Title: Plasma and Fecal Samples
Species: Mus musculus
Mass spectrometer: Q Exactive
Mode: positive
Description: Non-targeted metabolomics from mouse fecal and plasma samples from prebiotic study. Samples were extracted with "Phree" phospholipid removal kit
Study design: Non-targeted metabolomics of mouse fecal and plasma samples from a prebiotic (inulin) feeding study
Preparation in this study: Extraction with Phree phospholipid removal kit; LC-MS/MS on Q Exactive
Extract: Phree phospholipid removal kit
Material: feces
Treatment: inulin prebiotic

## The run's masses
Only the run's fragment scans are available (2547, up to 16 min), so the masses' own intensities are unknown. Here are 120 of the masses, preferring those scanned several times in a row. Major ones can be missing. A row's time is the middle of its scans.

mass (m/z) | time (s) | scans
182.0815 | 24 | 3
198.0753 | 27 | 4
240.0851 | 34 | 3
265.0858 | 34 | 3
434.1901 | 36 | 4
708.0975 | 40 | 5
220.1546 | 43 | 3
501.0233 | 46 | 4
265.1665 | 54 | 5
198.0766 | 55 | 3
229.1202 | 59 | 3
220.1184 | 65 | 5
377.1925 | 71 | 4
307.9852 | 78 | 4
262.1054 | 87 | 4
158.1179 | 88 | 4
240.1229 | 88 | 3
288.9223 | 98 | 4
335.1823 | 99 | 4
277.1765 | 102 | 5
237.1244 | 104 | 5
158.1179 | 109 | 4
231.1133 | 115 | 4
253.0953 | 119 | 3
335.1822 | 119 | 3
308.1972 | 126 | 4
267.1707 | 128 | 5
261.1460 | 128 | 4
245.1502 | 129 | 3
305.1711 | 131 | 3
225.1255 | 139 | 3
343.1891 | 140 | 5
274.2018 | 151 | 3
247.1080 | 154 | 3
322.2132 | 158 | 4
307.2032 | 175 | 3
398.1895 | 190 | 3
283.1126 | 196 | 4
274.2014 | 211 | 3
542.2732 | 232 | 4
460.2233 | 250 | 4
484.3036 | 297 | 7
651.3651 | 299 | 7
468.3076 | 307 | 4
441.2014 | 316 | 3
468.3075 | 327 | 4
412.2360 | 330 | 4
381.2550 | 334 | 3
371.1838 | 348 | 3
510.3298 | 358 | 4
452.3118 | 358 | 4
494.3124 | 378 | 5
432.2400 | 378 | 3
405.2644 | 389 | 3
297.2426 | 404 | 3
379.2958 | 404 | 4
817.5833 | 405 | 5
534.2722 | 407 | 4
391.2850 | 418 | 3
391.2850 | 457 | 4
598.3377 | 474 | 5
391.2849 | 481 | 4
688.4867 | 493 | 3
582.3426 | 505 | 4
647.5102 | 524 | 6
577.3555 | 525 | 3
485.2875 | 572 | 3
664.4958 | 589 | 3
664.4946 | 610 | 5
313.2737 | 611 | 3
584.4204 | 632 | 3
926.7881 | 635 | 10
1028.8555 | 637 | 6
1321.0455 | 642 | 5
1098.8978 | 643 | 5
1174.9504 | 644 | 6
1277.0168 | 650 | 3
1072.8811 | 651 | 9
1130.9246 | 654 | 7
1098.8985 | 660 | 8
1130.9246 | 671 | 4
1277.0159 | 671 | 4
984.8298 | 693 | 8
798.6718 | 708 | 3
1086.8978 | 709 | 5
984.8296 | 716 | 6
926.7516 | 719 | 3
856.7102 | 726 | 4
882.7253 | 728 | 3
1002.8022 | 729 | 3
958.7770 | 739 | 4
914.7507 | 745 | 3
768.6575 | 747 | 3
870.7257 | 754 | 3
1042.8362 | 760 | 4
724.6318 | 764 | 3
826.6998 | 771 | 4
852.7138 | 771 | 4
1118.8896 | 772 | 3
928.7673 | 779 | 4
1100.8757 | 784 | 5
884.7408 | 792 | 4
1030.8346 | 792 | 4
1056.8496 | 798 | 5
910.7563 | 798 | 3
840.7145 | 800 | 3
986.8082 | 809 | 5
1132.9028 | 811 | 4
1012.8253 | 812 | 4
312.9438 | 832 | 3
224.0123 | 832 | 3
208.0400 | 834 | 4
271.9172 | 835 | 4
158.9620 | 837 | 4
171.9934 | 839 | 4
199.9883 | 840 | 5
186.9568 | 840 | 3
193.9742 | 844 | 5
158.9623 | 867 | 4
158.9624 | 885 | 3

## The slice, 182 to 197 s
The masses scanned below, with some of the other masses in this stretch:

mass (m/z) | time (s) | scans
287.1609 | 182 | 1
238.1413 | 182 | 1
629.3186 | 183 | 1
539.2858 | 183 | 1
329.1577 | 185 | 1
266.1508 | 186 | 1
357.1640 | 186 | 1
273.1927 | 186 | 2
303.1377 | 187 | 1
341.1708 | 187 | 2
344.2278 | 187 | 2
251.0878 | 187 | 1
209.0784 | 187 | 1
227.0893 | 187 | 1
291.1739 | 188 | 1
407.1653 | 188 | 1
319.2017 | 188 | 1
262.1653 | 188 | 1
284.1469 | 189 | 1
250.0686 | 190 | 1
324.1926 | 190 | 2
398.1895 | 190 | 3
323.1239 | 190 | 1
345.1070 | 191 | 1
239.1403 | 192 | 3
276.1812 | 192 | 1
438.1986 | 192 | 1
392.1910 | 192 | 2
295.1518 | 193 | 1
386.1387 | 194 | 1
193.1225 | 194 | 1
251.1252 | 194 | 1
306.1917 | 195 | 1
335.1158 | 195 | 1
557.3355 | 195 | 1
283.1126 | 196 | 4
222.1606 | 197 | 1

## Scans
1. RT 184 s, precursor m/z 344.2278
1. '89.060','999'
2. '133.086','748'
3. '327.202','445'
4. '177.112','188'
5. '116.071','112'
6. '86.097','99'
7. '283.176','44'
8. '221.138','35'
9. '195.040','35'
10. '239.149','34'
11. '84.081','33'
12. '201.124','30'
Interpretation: C14H30O8, seen as [M+NH4]+; assigned to heptaethylene glycol, OCCOCCOCCOCCOCCOCCOCCO.
Assigned peaks:
  327.202: C14H31O8+ (loss of NH3)
  283.176: C12H27O7+ (piece *OCCOCCOCCOCCOCCOCCO)
  177.112: C8H17O4+ (piece *CCOCCOCCOCCO)
  133.086: C6H13O3+ (piece *CCOCCOCCO)
  89.060: C4H9O2+ (piece *CCOCCO)
Structure candidates for C14H30O8 [M+NH4]+, most likely first:
  95% heptaethylene glycol, OCCOCCOCCOCCOCCOCCOCCO
  5% none of these

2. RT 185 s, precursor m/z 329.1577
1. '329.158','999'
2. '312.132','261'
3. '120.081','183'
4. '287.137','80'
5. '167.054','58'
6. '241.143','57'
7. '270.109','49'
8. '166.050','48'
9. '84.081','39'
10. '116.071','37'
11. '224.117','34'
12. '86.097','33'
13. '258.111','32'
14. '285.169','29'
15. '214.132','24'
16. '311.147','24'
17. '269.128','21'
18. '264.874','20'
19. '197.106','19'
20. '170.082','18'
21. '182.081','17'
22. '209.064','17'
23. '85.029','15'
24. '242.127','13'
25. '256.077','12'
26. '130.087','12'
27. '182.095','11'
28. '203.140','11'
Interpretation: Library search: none. Candidate ion formulas, none certain: C15H22N4NaO3+, score 0.11. Precursor loses NH3 to 312.132, CO2 to 285.169. Small ions: 120.081 C8H10N+, 116.071 C5H10NO2+, 86.097 C5H12N+, 85.029 C4H5O2+, 84.081 C5H10N+. Often a marker: 120.081 (phenylalanine immonium); isomers are possible.

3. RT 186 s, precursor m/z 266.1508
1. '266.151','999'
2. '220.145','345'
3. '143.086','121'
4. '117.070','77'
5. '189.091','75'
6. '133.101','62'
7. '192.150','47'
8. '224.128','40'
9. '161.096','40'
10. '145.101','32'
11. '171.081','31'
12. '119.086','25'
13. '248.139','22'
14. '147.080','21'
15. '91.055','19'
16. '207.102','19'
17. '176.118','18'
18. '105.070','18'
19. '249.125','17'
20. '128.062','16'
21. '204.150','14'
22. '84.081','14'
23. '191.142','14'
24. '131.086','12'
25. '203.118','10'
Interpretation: Ion C13H20N3O3+, likely [M+H]+ of C13H19N3O3; structure open.
Assigned peaks:
  266.151: C13H20N3O3+ (precursor)
  249.125: C13H17N2O3+ (loss of NH3)
  248.139: C13H18N3O2+ (loss of H2O)
  224.128: C12H18NO3+ (loss of CH2N2)
  220.145: C12H18N3O+ (loss of CH2O2)
  207.102: C12H15O3+ (loss of CH5N3)
  204.150: C12H18N3+ (loss of CH2O3)
  192.150: C11H18N3+ (loss of C2H2O3)
  189.091: C12H13O2+ (loss of CH7N3O)
  176.118: C10H14N3+ (loss of C3H6O3)
  171.081: C12H11O+
  161.096: C11H13O+ (loss of C2H7N3O2)
  147.080: C10H11O+ (loss of C3H9N3O2)
  145.101: C11H13+ (loss of C2H7N3O3)
  143.086: C11H11+ (loss of C2H9N3O3)
  133.101: C10H13+ (loss of C3H7N3O3)
  119.086: C9H11+ (loss of C4H9N3O3)
  117.070: C9H9+ (loss of C4H11N3O3)
  105.070: C8H9+ (loss of C5H11N3O3)
  91.055: C7H7+ (loss of C6H13N3O3)
  84.081: C5H10N+ (loss of C8H10N2O3)

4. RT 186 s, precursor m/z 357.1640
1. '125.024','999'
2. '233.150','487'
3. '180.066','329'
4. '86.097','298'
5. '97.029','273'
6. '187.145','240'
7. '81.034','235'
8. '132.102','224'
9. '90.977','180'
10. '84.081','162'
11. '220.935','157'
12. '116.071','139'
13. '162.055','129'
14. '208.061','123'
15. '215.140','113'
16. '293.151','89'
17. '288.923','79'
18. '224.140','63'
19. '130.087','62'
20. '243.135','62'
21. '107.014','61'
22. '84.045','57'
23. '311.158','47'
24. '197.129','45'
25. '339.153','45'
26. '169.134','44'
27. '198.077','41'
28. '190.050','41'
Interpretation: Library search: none. Candidate ion formulas, none certain: C14H26N2NaO7+, score 0.17. Small ions: 132.102 C6H14NO2+, 130.087 C6H12NO2+, 125.024 C6H5O3+, 116.071 C5H10NO2+, 97.029 C5H5O2+, 86.097 C5H12N+, 84.081 C5H10N+, 84.045 C4H6NO+, 81.034 C5H5O+. Often a marker: 86.097 (leucine or isoleucine immonium), 84.081 (lysine or pipecolate immonium); isomers are possible.

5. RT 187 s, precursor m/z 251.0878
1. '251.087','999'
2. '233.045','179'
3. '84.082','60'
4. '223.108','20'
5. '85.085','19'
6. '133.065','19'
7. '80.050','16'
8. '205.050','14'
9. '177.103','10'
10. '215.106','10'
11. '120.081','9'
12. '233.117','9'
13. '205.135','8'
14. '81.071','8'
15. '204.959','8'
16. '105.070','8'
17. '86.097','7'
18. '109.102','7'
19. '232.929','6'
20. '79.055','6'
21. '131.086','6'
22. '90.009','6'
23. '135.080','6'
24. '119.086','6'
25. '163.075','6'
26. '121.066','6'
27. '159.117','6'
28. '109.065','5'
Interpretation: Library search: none. Formula: undetermined.

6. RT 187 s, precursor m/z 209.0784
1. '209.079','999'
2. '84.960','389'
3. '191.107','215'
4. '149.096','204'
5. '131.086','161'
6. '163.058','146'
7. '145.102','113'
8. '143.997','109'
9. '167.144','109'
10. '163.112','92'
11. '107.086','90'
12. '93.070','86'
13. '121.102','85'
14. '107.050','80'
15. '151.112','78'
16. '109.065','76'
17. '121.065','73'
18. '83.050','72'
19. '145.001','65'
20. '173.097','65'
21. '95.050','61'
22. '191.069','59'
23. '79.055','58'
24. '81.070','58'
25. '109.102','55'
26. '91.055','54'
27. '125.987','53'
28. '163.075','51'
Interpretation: Composition C9H14NaO4+; not identified further. This ion alone may not settle the call. Some main peaks are unassigned, so the spectrum may be mixed.

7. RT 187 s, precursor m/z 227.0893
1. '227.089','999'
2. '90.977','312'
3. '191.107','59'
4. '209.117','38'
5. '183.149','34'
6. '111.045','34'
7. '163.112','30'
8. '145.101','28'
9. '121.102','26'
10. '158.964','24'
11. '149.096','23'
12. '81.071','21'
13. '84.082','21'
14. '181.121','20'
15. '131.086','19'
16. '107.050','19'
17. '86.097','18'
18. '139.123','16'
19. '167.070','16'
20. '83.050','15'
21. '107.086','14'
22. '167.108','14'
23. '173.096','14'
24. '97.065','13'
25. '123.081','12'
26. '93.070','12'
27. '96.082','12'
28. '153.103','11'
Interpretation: Composition C9H16NaO5+; not identified further. This ion alone may not settle the call.

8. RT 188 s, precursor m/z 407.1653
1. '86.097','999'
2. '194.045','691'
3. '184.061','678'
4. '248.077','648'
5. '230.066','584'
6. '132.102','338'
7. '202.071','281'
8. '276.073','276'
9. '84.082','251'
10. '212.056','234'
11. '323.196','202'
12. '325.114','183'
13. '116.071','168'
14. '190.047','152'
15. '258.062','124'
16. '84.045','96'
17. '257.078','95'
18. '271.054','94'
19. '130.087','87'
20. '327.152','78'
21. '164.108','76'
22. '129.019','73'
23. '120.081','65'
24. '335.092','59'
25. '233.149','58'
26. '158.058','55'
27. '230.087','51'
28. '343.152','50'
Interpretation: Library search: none. Candidate ion formulas, none certain: C16H27N2O10+, score 0.34. Small ions: 164.108 C10H14NO+, 130.087 C6H12NO2+, 129.019 C5H5O4+, 120.081 C8H10N+, 116.071 C5H10NO2+, 86.097 C5H12N+, 84.082 C5H10N+, 84.045 C4H6NO+. Often a marker: 86.097 (leucine or isoleucine immonium), 84.082 (lysine or pipecolate immonium); isomers are possible.

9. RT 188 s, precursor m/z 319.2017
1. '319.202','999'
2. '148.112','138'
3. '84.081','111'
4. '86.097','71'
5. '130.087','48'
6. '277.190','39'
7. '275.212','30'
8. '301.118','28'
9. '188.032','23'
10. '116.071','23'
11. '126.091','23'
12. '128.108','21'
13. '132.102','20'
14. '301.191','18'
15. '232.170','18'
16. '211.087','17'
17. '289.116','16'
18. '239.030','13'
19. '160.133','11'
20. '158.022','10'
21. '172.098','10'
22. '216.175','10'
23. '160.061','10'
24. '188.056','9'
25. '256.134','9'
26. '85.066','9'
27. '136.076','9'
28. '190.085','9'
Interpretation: Ion C18H27N2O3+, likely [M+H]+ of C18H26N2O3; structure open.
Assigned peaks:
  319.202: C18H27N2O3+ (precursor)
  301.191: C18H25N2O2+ (loss of H2O)
  277.190: C16H25N2O2+ (loss of C2H2O)
  275.212: C17H27N2O+ (loss of CO2)
  256.134: C16H18NO2+
  232.170: C15H22NO+ (loss of C3H5NO2)
  216.175: C15H22N+ (loss of C3H5NO3)
  172.098: C8H14NO3+ (loss of C10H13N)
  160.133: C8H18NO2+ (loss of C10H9NO)
  148.112: C10H14N+ (loss of C8H13NO3)
  136.076: C8H10NO+ (loss of C10H17NO2)
  132.102: C6H14NO2+ (loss of C12H13NO)
  130.087: C6H12NO2+ (loss of C12H15NO)
  128.108: C7H14NO+ (loss of C11H13NO2)
  126.091: C7H12NO+ (loss of C11H15NO2)
  116.071: C5H10NO2+
  86.097: C5H12N+
  85.066: C5H9O+
  84.081: C5H10N+

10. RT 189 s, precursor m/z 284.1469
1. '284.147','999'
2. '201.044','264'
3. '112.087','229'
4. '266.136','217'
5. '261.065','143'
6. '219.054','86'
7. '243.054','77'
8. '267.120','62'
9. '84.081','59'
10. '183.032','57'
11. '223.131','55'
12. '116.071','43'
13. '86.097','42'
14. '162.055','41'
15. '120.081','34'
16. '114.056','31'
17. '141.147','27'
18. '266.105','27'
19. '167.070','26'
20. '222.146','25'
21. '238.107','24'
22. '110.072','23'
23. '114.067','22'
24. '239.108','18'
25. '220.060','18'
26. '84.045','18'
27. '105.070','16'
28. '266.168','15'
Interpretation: Ion formula probably C12H23NNaO5+. This ion alone may not settle the call.

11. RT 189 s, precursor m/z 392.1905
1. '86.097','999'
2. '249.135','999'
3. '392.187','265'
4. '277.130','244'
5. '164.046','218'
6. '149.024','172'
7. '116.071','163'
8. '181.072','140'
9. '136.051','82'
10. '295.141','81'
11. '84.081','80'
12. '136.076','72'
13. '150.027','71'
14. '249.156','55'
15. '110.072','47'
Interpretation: Ion formula probably C17H30NO9+. This scan alone may not settle the call.
Assigned peaks:
  277.130: C12H21O7+ (loss of C5H9NO2)
  249.135: C11H21O6+ (loss of C6H9NO3)
  181.072: C6H13O6+
  149.024: C8H5O3+

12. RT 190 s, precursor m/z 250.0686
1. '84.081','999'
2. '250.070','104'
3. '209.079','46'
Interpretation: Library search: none. Candidate ion formulas, none certain: C16H12NS+, score 0.66. The first would be C16H11NS as [M+H]+. Small ions: 84.081 C5H10N+. Often a marker: 84.081 (lysine or pipecolate immonium); isomers are possible.

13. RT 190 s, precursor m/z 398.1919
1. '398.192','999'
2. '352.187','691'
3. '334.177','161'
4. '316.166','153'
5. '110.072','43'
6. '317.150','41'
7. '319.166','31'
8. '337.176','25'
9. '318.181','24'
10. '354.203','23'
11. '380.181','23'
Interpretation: Ion formula probably C18H28N3O7+.
Assigned peaks:
  398.192: C18H28N3O7+ (precursor)
  352.187: C17H26N3O5+ (loss of CH2O2)
  334.177: C17H24N3O4+ (loss of CH2O2 + H2O)
  319.166: C17H23N2O4+ (loss of CH5NO3)
  317.150: C17H21N2O4+
  316.166: C17H22N3O3+
  110.072: C5H8N3+

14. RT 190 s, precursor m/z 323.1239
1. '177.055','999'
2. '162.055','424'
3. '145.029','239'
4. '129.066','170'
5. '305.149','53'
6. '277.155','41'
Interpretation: Ion C15H19N2O6+, likely [M+H]+ of C15H18N2O6; structure open.
Assigned peaks:
  177.055: C10H9O3+ (loss of C5H10N2O3)
  162.055: C9H8NO2+ (loss of C6H11NO4)
  145.029: C9H5O2+ (loss of C6H14N2O4)
  129.066: C5H9N2O2+ (loss of C10H10O4)

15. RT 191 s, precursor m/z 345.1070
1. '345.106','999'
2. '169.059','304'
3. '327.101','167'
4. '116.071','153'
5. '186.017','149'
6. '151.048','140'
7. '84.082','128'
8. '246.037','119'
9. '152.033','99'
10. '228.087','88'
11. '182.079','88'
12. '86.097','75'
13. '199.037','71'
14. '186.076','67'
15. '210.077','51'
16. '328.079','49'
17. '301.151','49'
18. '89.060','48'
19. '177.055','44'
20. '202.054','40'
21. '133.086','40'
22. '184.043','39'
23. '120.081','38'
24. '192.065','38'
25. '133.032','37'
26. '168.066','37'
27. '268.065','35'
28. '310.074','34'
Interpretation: Appears at about the same time as scan 14, and together they fit one molecule, C15H18N2O6, as [M+H]+ there and [M+Na]+ here. The ion is then C15H18N2NaO6+.
Assigned peaks:
  345.106: C15H18N2NaO6+ (precursor)
  328.079: C15H15NNaO6+ (loss of NH3)
  246.037: C10H9NNaO5+ (loss of C5H9NO)
  228.087: C10H14NO5+ (loss of C5H4NNaO)
  210.077: C10H12NO4+ (loss of C5H6NNaO2)
  199.037: C10H8NaO3+ (loss of C5H10N2O3)
  186.076: C8H12NO4+ (loss of C7H6NNaO2)
  186.017: C8H5NNaO3+ (loss of C7H13NO3)
  182.079: C7H13NNaO3+ (loss of C8H5NO3)
  177.055: C10H9O3+ (loss of C5H9N2NaO3)
  169.059: C5H10N2NaO3+ (loss of C10H8O3)
  168.066: C8H10NO3+ (loss of C7H8NNaO3)
  152.033: C5H7NNaO3+ (loss of C10H11NO3)
  151.048: C5H8N2NaO2+ (loss of C10H10O4)
  133.086: C6H13O3+
  120.081: C8H10N+
  116.071: C5H10NO2+
  89.060: C4H9O2+
  86.097: C5H12N+
  84.082: C5H10N+
Structure candidates for C15H18N2O6 [M+Na]+, most likely first:
  15% COc1cc(C=CC(=O)NC(CCC(N)=O)C(=O)O)ccc1O (in silico)
  85% none of these

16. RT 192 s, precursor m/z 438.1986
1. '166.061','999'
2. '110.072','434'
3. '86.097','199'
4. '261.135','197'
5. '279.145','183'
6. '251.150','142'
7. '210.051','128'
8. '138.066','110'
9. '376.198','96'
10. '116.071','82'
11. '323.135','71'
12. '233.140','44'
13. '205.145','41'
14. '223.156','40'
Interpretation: Ion C19H28N5O7+, likely [M+H]+ of C19H27N5O7; structure open.
Assigned peaks:
  376.198: C18H26N5O4+ (loss of CH2O3)
  323.135: C14H19N4O5+ (loss of C5H9NO2)
  210.051: C8H8N3O4+
  205.145: C11H17N4+
  166.061: C7H8N3O2+
  138.066: C6H8N3O+
  116.071: C5H10NO2+
  110.072: C5H8N3+
  86.097: C5H12N+

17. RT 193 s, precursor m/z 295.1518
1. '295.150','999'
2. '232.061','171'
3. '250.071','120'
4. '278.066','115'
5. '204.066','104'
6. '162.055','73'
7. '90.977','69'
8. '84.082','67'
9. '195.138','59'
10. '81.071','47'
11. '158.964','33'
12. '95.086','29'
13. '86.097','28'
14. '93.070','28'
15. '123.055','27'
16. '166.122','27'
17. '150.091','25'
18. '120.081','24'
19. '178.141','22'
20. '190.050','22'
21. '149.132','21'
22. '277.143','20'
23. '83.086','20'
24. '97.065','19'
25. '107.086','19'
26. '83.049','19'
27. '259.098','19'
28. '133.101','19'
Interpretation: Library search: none. Formula: undetermined. Precursor loses H2O to 277.143. Small ions: 133.101 C10H13+, 120.081 C8H10N+, 107.086 C8H11+, 97.065 C6H9O+, 95.086 C7H11+, 93.070 C7H9+, 86.097 C5H12N+, 84.082 C5H10N+, 83.086 C6H11+, 83.049 C5H7O+, 81.071 C6H9+. Often a marker: 86.097 (leucine or isoleucine immonium), 84.082 (lysine or pipecolate immonium); isomers are possible.

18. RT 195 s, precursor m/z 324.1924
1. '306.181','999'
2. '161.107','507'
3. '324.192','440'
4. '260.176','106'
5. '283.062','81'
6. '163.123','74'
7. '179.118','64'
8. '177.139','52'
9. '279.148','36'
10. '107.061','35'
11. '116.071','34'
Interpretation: Ion formula probably C16H26N3O4+. This scan alone may not settle the call.
Assigned peaks:
  324.192: C16H26N3O4+ (precursor)
  306.181: C16H24N3O3+ (loss of H2O)
  260.176: C15H22N3O+ (loss of CH2O2 + H2O)
  179.118: C10H15N2O+ (loss of C6H11NO3)
  177.139: C11H17N2+ (loss of C5H9NO4)
  163.123: C10H15N2+ (loss of C6H11NO4)
  161.107: C10H13N2+ (loss of C6H13NO4)

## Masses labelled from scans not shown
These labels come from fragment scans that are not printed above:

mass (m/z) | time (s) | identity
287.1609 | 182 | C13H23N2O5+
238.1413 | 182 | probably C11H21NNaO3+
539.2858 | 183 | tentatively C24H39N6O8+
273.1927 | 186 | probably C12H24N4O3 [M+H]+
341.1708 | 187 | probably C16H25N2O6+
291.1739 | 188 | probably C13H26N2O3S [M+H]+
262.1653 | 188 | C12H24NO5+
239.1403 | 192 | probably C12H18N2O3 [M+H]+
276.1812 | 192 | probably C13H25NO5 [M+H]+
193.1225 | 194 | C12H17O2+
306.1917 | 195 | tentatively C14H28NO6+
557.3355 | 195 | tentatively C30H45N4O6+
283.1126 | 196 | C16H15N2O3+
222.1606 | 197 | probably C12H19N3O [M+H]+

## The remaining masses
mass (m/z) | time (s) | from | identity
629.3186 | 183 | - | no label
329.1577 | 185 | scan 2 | no label
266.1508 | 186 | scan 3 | probably C13H19N3O3 [M+H]+
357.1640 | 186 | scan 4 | no label
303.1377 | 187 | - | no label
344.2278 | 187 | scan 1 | heptaethylene glycol, C14H30O8 [M+NH4]+, usually a lab contaminant
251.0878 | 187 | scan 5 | no label
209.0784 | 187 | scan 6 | probably C9H14NaO4+ (the spectrum may be mixed)
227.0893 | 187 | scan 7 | probably C9H16NaO5+
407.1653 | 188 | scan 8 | no label
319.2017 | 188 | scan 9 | probably C18H26N2O3 [M+H]+
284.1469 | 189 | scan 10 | tentatively C12H23NNaO5+
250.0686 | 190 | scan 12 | no label
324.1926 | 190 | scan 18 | tentatively C16H26N3O4+
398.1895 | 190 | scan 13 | tentatively C18H28N3O7+
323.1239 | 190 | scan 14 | probably C15H18N2O6 [M+H]+
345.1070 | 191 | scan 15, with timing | probably [M+Na]+ of the molecule that gives 323.1239 (C15H18N2O6)
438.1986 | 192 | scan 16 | probably C19H27N5O7 [M+H]+
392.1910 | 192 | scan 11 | tentatively C17H30NO9+
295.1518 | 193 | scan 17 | no label
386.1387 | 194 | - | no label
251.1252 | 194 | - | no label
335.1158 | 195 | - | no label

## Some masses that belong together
- At 190 s, 2 masses probably come from one molecule, C15H18N2O6: 323.1239 [M+H]+ and 345.1070 [M+Na]+.